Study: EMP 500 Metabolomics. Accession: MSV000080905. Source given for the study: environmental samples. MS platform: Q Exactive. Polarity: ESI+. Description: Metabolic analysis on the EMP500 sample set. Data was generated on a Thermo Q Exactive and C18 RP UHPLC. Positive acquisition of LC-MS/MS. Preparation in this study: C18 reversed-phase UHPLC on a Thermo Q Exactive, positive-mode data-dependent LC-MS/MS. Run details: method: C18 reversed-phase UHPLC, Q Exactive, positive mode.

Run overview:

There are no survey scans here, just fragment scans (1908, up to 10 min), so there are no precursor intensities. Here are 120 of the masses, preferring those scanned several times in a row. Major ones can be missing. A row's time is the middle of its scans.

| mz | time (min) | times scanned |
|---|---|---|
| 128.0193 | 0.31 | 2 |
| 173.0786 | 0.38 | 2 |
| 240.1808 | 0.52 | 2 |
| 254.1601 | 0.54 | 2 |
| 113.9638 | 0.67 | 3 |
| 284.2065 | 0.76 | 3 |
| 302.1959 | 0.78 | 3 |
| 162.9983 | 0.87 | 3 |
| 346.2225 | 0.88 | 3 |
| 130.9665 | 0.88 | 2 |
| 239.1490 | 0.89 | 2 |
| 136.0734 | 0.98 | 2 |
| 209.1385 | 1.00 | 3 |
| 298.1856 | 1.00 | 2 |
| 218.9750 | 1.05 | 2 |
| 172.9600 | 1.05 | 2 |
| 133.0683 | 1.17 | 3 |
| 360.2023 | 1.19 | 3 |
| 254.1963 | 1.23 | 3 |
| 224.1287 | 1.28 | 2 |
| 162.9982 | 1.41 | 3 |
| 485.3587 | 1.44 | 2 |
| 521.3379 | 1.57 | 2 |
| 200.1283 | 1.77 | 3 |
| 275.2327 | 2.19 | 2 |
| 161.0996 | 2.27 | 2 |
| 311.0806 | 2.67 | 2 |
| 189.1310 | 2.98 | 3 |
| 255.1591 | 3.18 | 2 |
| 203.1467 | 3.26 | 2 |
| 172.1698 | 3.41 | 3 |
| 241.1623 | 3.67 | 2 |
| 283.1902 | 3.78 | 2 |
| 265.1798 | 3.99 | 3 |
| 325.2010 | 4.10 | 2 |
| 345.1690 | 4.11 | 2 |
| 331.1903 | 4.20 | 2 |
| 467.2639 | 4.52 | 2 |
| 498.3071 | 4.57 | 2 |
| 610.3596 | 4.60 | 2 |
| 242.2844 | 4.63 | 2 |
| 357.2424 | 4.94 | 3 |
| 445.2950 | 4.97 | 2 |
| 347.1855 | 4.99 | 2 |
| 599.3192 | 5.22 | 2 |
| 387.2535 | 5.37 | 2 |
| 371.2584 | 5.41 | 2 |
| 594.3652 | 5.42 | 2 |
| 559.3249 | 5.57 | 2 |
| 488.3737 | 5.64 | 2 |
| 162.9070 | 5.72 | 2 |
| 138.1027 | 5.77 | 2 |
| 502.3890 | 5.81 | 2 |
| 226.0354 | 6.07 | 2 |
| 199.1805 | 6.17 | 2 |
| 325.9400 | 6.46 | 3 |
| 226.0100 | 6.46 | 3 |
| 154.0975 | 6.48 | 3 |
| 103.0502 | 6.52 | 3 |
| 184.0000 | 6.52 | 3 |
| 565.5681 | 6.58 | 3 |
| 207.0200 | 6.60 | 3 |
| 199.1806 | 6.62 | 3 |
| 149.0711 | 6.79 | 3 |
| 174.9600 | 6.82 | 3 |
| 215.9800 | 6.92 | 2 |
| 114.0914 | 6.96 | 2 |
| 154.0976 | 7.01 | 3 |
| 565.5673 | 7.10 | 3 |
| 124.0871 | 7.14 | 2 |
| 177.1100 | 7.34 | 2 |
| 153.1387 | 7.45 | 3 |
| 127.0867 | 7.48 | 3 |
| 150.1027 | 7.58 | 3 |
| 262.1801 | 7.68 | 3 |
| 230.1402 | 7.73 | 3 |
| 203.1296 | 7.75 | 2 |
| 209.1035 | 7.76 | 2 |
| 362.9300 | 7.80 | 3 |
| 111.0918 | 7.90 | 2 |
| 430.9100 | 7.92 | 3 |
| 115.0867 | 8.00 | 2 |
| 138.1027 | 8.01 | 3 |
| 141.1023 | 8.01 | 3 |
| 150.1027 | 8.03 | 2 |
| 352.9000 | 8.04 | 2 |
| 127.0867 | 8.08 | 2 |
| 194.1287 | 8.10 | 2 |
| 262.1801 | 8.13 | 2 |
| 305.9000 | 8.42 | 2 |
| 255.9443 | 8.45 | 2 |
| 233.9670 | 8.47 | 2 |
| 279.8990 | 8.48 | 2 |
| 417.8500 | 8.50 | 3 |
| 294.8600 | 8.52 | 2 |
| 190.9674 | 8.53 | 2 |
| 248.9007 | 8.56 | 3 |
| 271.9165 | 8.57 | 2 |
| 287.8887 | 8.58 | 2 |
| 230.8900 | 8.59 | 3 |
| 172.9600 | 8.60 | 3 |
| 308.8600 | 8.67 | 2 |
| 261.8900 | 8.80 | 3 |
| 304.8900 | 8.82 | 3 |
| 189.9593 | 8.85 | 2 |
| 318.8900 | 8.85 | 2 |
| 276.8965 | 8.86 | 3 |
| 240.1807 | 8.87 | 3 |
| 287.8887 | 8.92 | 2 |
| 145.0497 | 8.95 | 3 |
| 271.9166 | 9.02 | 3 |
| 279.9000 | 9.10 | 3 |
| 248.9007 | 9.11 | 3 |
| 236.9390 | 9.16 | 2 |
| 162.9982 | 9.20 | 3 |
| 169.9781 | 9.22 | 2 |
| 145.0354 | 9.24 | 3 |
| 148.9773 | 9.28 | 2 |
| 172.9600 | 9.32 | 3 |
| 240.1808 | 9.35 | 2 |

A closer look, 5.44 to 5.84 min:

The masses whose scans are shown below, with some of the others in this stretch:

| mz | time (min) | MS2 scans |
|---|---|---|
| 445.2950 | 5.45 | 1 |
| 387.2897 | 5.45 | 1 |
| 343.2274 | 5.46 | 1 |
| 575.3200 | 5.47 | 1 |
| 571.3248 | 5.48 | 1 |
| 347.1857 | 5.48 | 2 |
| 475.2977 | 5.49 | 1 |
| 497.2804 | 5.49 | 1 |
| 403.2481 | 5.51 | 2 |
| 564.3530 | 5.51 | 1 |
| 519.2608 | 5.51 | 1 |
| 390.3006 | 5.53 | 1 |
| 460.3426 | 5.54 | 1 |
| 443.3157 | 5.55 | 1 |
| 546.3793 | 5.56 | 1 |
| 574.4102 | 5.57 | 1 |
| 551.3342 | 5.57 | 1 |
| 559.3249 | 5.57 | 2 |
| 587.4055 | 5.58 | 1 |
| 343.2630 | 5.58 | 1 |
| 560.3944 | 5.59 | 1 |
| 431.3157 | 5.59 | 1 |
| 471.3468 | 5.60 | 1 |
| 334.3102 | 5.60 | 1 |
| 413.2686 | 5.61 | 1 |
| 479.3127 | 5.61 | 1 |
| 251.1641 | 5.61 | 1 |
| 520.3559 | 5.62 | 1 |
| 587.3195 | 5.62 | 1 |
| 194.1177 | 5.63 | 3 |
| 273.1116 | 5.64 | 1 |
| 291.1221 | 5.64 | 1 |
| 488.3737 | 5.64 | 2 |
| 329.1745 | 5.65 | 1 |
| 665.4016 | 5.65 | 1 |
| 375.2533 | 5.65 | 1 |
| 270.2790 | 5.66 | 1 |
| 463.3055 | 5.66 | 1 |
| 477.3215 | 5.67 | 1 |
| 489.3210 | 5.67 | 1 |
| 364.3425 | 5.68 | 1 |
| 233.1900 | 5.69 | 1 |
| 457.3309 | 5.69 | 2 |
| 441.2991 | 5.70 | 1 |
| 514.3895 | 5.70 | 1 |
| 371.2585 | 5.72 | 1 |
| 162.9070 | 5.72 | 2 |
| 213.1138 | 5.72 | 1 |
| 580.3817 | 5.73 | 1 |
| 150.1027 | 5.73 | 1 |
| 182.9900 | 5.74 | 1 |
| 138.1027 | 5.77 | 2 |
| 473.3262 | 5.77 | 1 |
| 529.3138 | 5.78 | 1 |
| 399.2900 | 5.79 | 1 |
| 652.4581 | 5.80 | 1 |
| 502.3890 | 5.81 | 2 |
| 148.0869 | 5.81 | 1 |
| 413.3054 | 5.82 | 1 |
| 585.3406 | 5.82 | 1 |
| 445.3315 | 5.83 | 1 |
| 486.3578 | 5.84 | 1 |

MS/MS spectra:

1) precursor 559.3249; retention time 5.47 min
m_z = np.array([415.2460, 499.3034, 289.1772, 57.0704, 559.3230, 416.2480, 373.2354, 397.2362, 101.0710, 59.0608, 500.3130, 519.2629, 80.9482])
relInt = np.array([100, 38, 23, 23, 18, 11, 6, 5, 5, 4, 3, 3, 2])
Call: Likely formula C30H48O8 ([M+Na]+, ion C30H48NaO8+).
Fragment ions: 559.3230: precursor | 499.3034: C28H44NaO6+ (C2H4O2 lost) | 415.2460: C23H36NaO5+ | 397.2362: C23H34NaO4+ | 373.2354: C21H34NaO4+ | 289.1772: C16H26NaO3+ | 57.0704: C4H9+

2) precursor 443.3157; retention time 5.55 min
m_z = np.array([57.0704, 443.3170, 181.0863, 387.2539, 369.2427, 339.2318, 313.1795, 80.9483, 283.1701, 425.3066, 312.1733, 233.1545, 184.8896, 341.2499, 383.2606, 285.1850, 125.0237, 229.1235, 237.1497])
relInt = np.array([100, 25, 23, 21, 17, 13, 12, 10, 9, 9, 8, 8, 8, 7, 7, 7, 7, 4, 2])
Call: Composition C28H43O4+; not identified further.
Fragment ions: 443.3170: precursor | 425.3066: C28H41O3+ (H2O lost) | 387.2539: C24H35O4+ (C4H8 lost) | 383.2606: C25H35O3+ (C3H8O lost) | 369.2427: C24H33O3+ (C4H10O lost) | 341.2499: C23H33O2+ | 339.2318: C23H31O2+ | 313.1795: C20H25O3+ | 285.1850: C19H25O2+ | 283.1701: C19H23O2+ | 233.1545: C15H21O2+ | 181.0863: C10H13O3+ | 125.0237: C6H5O3+ | 57.0704: C4H9+

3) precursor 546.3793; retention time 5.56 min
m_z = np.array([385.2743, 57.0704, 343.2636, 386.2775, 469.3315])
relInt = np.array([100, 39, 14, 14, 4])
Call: Likely formula C32H48O6 ([M+NH4]+, ion C32H52NO6+). Class: Prenol lipids.
Fragment ions: 469.3315: C30H45O4+ (C2H7NO2 lost) | 385.2743: C25H37O3+ | 343.2636: C23H35O2+ | 57.0704: C4H9+

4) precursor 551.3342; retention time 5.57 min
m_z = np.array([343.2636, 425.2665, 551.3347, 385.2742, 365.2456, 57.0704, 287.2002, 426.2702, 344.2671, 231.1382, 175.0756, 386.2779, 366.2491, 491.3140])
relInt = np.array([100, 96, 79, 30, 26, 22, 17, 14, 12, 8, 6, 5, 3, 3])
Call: Comes out with scan 3, and together they fit one molecule, C32H48O6, as [M+NH4]+ there and [M+Na]+ here. The ion is then C32H48NaO6+.
Fragment ions: 551.3347: precursor | 425.2665: C25H38NaO4+ | 385.2742: C25H37O3+ | 365.2456: C23H34NaO2+ | 343.2636: C23H35O2+ | 231.1382: C15H19O2+ | 175.0756: C11H11O2+ | 57.0704: C4H9+

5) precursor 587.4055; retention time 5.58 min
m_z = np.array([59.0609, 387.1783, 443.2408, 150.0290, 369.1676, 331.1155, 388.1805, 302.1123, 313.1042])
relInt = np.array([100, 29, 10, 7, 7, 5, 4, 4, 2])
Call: Composition C34H55N2O6+; not identified further. Another ion of the same compound would help confirm this.
Fragment ions: 59.0609: C2H7N2+

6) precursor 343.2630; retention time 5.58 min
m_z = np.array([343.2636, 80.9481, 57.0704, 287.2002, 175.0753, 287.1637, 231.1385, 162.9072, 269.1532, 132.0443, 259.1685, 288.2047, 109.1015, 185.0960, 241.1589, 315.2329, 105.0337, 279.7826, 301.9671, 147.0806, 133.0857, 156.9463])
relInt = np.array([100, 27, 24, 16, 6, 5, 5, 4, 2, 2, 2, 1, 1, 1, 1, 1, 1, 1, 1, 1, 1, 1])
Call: Likely formula C23H34O2 ([M+H]+, ion C23H35O2+).
Fragment ions: 343.2636: precursor | 315.2329: C21H31O2+ (C2H4 lost) | 287.2002: C19H27O2+ (C4H8 lost) | 259.1685: C17H23O2+ (C6H12 lost) | 241.1589: C17H21O+ | 231.1385: C15H19O2+ | 185.0960: C13H13O+ | 175.0753: C11H11O2+ | 109.1015: C8H13+ | 57.0704: C4H9+

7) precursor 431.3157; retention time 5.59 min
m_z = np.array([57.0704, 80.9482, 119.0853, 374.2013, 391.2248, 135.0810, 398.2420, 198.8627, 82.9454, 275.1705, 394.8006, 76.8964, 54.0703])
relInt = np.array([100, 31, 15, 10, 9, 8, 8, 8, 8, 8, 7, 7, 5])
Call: Best ion formula, uncertain: C27H43O4+.
Fragment ions: 135.0810: C9H11O+ | 119.0853: C9H11+ | 57.0704: C4H9+

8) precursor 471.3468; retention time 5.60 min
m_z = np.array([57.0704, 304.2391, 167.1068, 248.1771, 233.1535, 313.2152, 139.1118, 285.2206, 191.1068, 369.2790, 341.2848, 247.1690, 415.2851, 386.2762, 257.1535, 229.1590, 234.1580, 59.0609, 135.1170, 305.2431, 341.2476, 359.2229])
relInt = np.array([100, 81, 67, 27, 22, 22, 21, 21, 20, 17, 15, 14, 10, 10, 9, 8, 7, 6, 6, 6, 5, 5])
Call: Composition C30H47O4+; not identified further.
Fragment ions: 415.2851: C26H39O4+ (C4H8 lost) | 369.2790: C25H37O2+ | 359.2229: C22H31O4+ | 341.2848: C24H37O+ | 341.2476: C23H33O2+ | 313.2152: C21H29O2+ | 304.2391: C20H32O2+• | 285.2206: C20H29O+ | 257.1535: C17H21O2+ | 248.1771: C16H24O2+• | 247.1690: C16H23O2+ | 233.1535: C15H21O2+ | 229.1590: C16H21O+ | 191.1068: C12H15O2+ | 167.1068: C10H15O2+ | 139.1118: C9H15O+ | 135.1170: C10H15+ | 57.0704: C4H9+

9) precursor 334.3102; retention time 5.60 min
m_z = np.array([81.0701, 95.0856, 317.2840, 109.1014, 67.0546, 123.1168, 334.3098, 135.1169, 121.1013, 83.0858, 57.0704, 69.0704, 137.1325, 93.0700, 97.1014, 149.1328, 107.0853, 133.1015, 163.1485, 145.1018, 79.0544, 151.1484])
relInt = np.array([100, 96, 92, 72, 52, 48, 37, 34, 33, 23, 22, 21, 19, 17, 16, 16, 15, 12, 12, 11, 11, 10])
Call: Composition C22H40NO+; not identified further. Class: Fatty Acyls.
Fragment ions: 334.3098: precursor | 317.2840: C22H37O+ (NH3 lost) | 163.1485: C12H19+ | 151.1484: C11H19+ | 149.1328: C11H17+ | 145.1018: C11H13+ | 137.1325: C10H17+ | 135.1169: C10H15+ | 133.1015: C10H13+ | 123.1168: C9H15+ | 121.1013: C9H13+ | 109.1014: C8H13+ | 107.0853: C8H11+ | 97.1014: C7H13+ | 95.0856: C7H11+ | 93.0700: C7H9+ | 83.0858: C6H11+ | 81.0701: C6H9+ | 79.0544: C6H7+ | 69.0704: C5H9+ | 67.0546: C5H7+ | 57.0704: C4H9+

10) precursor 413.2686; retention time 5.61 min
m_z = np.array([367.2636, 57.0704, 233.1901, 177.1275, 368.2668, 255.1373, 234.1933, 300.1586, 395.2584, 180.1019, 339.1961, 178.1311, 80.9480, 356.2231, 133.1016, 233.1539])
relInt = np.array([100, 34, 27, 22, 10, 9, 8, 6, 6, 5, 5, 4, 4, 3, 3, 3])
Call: Likely formula C26H36O4 ([M+H]+, ion C26H37O4+).
Fragment ions: 395.2584: C26H35O3+ (H2O lost) | 367.2636: C25H35O2+ (CH2O2 lost) | 339.1961: C22H27O3+ (C4H10O lost) | 255.1373: C17H19O2+ | 233.1901: C16H25O+ | 177.1275: C12H17O+ | 57.0704: C4H9+

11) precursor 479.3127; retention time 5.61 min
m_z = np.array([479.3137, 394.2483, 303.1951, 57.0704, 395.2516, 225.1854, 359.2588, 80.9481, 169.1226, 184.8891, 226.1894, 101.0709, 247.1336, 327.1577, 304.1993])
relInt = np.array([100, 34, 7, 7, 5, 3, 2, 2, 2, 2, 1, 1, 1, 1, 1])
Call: Best ion formula, uncertain: C29H44NaO4+. Class: Steroids and steroid derivatives. This scan alone may not settle the call.
Fragment ions: 479.3137: precursor | 394.2483: C24H35NaO3+• | 359.2588: C23H35O3+ | 225.1854: C14H25O2+ | 169.1226: C10H17O2+ | 57.0704: C4H9+

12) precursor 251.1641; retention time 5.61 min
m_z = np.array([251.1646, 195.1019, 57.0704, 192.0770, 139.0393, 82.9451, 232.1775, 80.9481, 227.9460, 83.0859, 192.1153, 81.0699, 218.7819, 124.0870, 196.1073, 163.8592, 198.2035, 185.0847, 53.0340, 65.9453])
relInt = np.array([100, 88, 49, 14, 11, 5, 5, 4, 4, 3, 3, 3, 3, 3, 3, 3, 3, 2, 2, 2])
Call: Best ion formula, uncertain: C15H23O3+. This spectrum alone may not be enough to confirm it.
Fragment ions: 251.1646: precursor | 195.1019: C11H15O3+ (C4H8 lost) | 139.0393: C7H7O3+ | 57.0704: C4H9+

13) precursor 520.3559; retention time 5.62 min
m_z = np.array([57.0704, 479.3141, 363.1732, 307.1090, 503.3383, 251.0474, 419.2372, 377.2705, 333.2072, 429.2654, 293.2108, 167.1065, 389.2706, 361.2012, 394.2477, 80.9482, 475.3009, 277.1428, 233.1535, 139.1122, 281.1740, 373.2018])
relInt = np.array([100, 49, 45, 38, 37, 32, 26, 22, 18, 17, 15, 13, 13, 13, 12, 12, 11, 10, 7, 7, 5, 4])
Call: Best ion formula, uncertain: C30H51NO4P+. This scan alone may not settle the call.
Fragment ions: 479.3141: C27H46NO4P+• | 419.2372: C24H36O4P+ | 363.1732: C20H28O4P+ | 307.1090: C16H20O4P+ | 251.0474: C12H12O4P+ | 139.1122: C9H15O+ | 57.0704: C4H9+

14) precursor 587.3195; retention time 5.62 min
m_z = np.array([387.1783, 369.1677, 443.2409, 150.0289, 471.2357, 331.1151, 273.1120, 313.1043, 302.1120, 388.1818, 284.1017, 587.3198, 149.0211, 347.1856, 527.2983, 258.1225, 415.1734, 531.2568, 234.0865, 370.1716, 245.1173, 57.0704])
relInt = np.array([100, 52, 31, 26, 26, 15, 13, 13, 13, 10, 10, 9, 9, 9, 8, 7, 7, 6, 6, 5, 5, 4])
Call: Likely formula C31H48O9 ([M+Na]+, ion C31H48NaO9+).
Fragment ions: 587.3198: precursor | 531.2568: C27H40NaO9+ (C4H8 lost) | 527.2983: C29H44NaO7+ (C2H4O2 lost) | 471.2357: C25H36NaO7+ | 443.2409: C24H36NaO6+ | 415.1734: C21H28NaO7+ | 387.1783: C20H28NaO6+ | 369.1677: C20H26NaO5+ | 347.1856: C20H27O5+ | 331.1151: C16H20NaO6+ | 313.1043: C16H18NaO5+ | 302.1120: C15H19NaO5+• | 273.1120: C16H17O4+ | 245.1173: C15H17O3+ | 149.0211: C6H6NaO3+ | 57.0704: C4H9+

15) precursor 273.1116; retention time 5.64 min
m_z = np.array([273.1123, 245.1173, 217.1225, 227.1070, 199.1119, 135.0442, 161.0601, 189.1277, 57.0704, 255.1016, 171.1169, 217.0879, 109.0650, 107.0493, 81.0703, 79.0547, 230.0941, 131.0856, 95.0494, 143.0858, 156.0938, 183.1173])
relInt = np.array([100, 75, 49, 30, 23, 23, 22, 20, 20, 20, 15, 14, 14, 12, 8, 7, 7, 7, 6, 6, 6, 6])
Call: Composition C16H17O4+; not identified further.
Fragment ions: 273.1123: precursor | 255.1016: C16H15O3+ (H2O lost) | 245.1173: C15H17O3+ (CO lost) | 227.1070: C15H15O2+ (CH2O2 lost) | 217.1225: C14H17O2+ (C2O2 lost) | 199.1119: C14H15O+ (C2H2O3 lost) | 189.1277: C13H17O+ (C3O3 lost) | 183.1173: C14H15+ (C2H2O4 lost) | 171.1169: C13H15+ | 161.0601: C10H9O2+ | 143.0858: C11H11+ | 135.0442: C8H7O2+ | 131.0856: C10H11+ | 109.0650: C7H9O+ | 107.0493: C7H7O+ | 95.0494: C6H7O+ | 81.0703: C6H9+ | 79.0547: C6H7+ | 57.0704: C4H9+

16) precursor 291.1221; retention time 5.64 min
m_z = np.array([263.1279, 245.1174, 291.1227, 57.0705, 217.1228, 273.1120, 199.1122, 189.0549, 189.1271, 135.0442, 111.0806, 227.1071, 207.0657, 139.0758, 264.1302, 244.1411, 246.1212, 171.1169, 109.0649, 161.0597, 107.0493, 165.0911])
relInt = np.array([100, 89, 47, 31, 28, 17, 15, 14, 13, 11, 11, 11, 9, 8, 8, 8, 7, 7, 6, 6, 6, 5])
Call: Composition C16H19O5+; not identified further.
Fragment ions: 291.1227: precursor | 273.1120: C16H17O4+ (H2O lost) | 263.1279: C15H19O4+ (CO lost) | 245.1174: C15H17O3+ (CH2O2 lost) | 227.1071: C15H15O2+ (CH2O2 + H2O lost) | 217.1228: C14H17O2+ (C2H2O3 lost) | 207.0657: C11H11O4+ (C5H8O lost) | 199.1122: C14H15O+ (C2H4O4 lost) | 189.1271: C13H17O+ | 189.0549: C11H9O3+ | 171.1169: C13H15+ | 165.0911: C10H13O2+ | 161.0597: C10H9O2+ | 139.0758: C8H11O2+ | 135.0442: C8H7O2+ | 111.0806: C7H11O+ | 109.0649: C7H9O+ | 107.0493: C7H7O+ | 57.0705: C4H9+

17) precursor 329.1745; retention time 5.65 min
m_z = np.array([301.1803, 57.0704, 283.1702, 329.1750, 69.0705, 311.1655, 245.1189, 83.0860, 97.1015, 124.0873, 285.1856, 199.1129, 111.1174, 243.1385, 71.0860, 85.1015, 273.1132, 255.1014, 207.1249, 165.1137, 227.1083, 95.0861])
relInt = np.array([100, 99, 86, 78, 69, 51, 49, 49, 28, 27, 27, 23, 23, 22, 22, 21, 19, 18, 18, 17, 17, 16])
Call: Composition C20H25O4+; not identified further.
Fragment ions: 329.1750: precursor | 311.1655: C20H23O3+ (H2O lost) | 301.1803: C19H25O3+ (CO lost) | 285.1856: C19H25O2+ (CO2 lost) | 283.1702: C19H23O2+ (CH2O2 lost) | 273.1132: C16H17O4+ (C4H8 lost) | 255.1014: C16H15O3+ (C4H10O lost) | 245.1189: C15H17O3+ (C5H8O lost) | 243.1385: C16H19O2+ (C4H6O2 lost) | 199.1129: C14H15O+ | 111.1174: C8H15+ | 97.1015: C7H13+ | 95.0861: C7H11+ | 85.1015: C6H13+ | 83.0860: C6H11+ | 71.0860: C5H11+ | 69.0705: C5H9+ | 57.0704: C4H9+

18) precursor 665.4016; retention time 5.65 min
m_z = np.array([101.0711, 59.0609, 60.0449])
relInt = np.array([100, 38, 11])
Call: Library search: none. Ranked ion formulas (unconfirmed): C35H57N2O10+, score 0.15. Small ions: 101.0711 C4H9N2O+, 60.0449 C2H6NO+, 59.0609 C2H7N2+.

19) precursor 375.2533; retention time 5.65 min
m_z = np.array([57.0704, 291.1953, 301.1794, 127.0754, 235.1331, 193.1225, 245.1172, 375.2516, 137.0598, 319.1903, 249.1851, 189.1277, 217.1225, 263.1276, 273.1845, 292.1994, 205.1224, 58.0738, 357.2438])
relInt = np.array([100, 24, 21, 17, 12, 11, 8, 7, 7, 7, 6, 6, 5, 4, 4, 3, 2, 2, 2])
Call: Composition C23H35O4+; not identified further.
Fragment ions: 375.2516: precursor | 319.1903: C19H27O4+ (C4H8 lost) | 301.1794: C19H25O3+ (C4H10O lost) | 291.1953: C18H27O3+ (C5H8O lost) | 263.1276: C15H19O4+ | 249.1851: C16H25O2+ | 245.1172: C15H17O3+ | 235.1331: C14H19O3+ | 217.1225: C14H17O2+ | 193.1225: C12H17O2+ | 189.1277: C13H17O+ | 137.0598: C8H9O2+ | 127.0754: C7H11O2+ | 57.0704: C4H9+

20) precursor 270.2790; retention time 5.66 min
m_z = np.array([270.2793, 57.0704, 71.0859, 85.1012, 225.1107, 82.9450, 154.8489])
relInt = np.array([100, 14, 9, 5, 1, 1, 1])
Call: Composition C17H36NO+; not identified further.
Fragment ions: 270.2793: precursor | 85.1012: C6H13+ | 71.0859: C5H11+ | 57.0704: C4H9+

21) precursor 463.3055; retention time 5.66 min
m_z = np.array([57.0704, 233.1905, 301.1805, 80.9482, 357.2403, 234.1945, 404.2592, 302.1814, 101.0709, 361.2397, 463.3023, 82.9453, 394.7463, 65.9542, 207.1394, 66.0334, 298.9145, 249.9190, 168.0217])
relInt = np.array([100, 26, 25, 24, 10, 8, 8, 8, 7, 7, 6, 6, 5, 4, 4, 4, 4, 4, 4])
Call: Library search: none. Formula: undetermined. Small ions: 101.0709 C4H9N2O+, 57.0704 C4H9+.

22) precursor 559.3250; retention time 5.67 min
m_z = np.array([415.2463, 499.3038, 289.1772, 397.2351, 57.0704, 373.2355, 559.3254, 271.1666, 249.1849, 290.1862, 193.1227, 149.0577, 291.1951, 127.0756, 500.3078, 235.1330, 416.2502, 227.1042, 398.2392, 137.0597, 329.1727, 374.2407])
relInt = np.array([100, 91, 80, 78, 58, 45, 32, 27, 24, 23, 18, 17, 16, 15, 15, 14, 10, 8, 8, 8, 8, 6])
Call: Likely formula C30H48O8 ([M+Na]+, ion C30H48NaO8+).
Fragment ions: 559.3254: precursor | 499.3038: C28H44NaO6+ (C2H4O2 lost) | 397.2351: C23H34NaO4+ | 373.2355: C21H34NaO4+ | 329.1727: C18H26NaO4+ | 289.1772: C16H26NaO3+ | 271.1666: C16H24NaO2+ | 249.1849: C16H25O2+ | 235.1330: C14H19O3+ | 227.1042: C13H16NaO2+ | 193.1227: C12H17O2+ | 149.0577: C7H10NaO2+ | 137.0597: C8H9O2+ | 127.0756: C7H11O2+ | 57.0704: C4H9+

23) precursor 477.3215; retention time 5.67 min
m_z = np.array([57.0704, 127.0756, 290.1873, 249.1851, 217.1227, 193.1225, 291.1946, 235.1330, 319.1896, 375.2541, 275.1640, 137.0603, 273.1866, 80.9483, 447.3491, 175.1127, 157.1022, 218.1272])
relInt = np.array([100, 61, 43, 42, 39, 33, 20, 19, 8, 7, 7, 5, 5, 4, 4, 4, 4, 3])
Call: Best ion formula, uncertain: C28H45O6+.
Fragment ions: 375.2541: C23H35O4+ | 319.1896: C19H27O4+ | 291.1946: C18H27O3+ | 290.1873: C18H26O3+• | 275.1640: C17H23O3+ | 273.1866: C18H25O2+ | 249.1851: C16H25O2+ | 235.1330: C14H19O3+ | 217.1227: C14H17O2+ | 193.1225: C12H17O2+ | 137.0603: C8H9O2+ | 127.0756: C7H11O2+ | 57.0704: C4H9+

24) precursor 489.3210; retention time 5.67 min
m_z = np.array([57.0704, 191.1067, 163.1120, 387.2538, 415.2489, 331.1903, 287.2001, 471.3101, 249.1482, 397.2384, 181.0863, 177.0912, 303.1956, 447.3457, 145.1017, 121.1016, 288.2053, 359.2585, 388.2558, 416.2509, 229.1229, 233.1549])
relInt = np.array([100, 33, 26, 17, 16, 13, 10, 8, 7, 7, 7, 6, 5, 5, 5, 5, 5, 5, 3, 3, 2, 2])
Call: Composition C29H45O6+; not identified further.
Fragment ions: 471.3101: C29H43O5+ (H2O lost) | 415.2489: C25H35O5+ (C4H10O lost) | 387.2538: C24H35O4+ | 359.2585: C23H35O3+ | 331.1903: C20H27O4+ | 303.1956: C19H27O3+ | 287.2001: C19H27O2+ | 249.1482: C15H21O3+ | 191.1067: C12H15O2+ | 181.0863: C10H13O3+ | 177.0912: C11H13O2+ | 163.1120: C11H15O+ | 145.1017: C11H13+ | 121.1016: C9H13+ | 57.0704: C4H9+

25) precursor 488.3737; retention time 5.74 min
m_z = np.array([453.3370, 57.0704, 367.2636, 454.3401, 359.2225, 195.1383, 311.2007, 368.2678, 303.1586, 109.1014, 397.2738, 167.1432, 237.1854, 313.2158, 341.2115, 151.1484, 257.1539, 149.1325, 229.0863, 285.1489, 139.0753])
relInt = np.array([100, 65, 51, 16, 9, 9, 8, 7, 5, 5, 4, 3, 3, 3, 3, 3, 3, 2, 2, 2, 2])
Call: Likely formula C30H46O4 ([M+NH4]+, ion C30H50NO4+).
Fragment ions: 453.3370: C30H45O3+ (H2O + NH3 lost) | 359.2225: C22H31O4+ | 303.1586: C18H23O4+ | 195.1383: C12H19O2+ | 109.1014: C8H13+ | 57.0704: C4H9+

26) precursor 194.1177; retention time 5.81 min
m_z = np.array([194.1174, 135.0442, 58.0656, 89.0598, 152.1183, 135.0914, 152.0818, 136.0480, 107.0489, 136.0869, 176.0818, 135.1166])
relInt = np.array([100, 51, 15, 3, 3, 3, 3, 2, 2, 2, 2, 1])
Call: Composition C11H16NO2+; not identified further.
Fragment ions: 194.1174: precursor | 135.0442: C8H7O2+ (C3H9N lost) | 58.0656: C3H8N+
Structure candidates for C11H16NO2 [M]+, most likely first: (4-carboxyphenyl)methyl-trimethylazanium, C[N+](C)(C)Cc1ccc(C(=O)O)cc1, p=0.41 | other, p=0.59

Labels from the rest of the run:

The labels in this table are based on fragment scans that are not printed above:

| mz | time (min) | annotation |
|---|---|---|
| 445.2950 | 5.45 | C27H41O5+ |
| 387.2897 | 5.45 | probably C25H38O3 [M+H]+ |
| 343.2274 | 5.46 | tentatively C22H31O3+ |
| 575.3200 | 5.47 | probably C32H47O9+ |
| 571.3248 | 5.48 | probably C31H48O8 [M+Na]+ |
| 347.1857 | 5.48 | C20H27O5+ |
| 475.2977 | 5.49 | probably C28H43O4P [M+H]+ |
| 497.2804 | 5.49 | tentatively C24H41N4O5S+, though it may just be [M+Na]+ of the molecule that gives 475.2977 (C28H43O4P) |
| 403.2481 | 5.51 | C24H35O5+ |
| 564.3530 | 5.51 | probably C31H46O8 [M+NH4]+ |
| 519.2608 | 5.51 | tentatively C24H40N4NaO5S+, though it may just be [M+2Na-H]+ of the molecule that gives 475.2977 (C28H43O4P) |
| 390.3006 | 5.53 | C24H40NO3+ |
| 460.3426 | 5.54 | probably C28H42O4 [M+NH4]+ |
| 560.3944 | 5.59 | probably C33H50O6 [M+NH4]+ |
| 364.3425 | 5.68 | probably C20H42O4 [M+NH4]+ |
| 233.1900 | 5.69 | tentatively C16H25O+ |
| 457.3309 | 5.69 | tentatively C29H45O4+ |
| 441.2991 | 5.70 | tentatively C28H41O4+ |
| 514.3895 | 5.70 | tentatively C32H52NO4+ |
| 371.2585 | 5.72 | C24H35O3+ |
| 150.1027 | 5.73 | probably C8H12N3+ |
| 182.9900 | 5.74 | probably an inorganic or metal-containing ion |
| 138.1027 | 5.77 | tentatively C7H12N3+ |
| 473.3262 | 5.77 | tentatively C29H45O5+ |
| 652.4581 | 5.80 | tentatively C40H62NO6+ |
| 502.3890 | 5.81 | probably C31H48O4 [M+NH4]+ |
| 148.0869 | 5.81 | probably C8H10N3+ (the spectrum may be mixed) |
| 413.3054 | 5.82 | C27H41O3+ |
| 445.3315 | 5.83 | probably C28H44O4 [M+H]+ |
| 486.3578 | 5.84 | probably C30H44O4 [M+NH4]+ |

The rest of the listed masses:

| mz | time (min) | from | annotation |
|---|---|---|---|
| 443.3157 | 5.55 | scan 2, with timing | probably [M+H]+ of the molecule that gives 460.3426 (C28H42O4) |
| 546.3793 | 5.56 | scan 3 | probably C32H48O6 [M+NH4]+ |
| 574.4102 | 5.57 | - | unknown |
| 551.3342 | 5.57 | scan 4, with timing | probably [M+Na]+ of the molecule that gives 546.3793 (C32H48O6) |
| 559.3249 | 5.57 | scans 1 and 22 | probably C30H48O8 [M+Na]+ |
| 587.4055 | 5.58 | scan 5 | probably C34H55N2O6+ |
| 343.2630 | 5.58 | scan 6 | probably C23H34O2 [M+H]+ |
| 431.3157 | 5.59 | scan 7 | tentatively C27H43O4+ |
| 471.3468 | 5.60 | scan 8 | C30H47O4+ |
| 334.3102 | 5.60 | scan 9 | C22H40NO+ |
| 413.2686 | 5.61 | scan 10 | probably C26H36O4 [M+H]+ |
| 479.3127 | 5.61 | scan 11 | tentatively C29H44NaO4+ |
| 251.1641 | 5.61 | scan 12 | tentatively C15H23O3+ |
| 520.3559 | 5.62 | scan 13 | tentatively C30H51NO4P+ |
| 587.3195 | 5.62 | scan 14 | probably C31H48O9 [M+Na]+ |
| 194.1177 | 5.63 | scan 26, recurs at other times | C11H16NO2+ (perhaps background, or a peak's tail) |
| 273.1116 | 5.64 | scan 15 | C16H17O4+ |
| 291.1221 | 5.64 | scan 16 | C16H19O5+ |
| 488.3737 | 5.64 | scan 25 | probably C30H46O4 [M+NH4]+ |
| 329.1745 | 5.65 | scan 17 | C20H25O4+ |
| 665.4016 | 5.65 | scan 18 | unknown |
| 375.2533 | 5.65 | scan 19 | C23H35O4+ |
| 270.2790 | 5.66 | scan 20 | C17H36NO+ |
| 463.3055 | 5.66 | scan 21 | unknown |
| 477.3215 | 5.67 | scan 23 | tentatively C28H45O6+ |
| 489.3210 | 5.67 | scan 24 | C29H45O6+ |
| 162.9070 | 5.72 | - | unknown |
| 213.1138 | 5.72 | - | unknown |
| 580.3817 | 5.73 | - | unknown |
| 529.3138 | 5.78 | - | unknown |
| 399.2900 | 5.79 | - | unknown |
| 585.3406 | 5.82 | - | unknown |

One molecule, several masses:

- At 5.54 min, 2 masses probably come from one molecule, C28H42O4: 460.3426 [M+NH4]+ and 443.3157 [M+H]+.
- At 5.56 min, 2 masses probably come from one molecule, C32H48O6: 546.3793 [M+NH4]+ and 551.3342 [M+Na]+.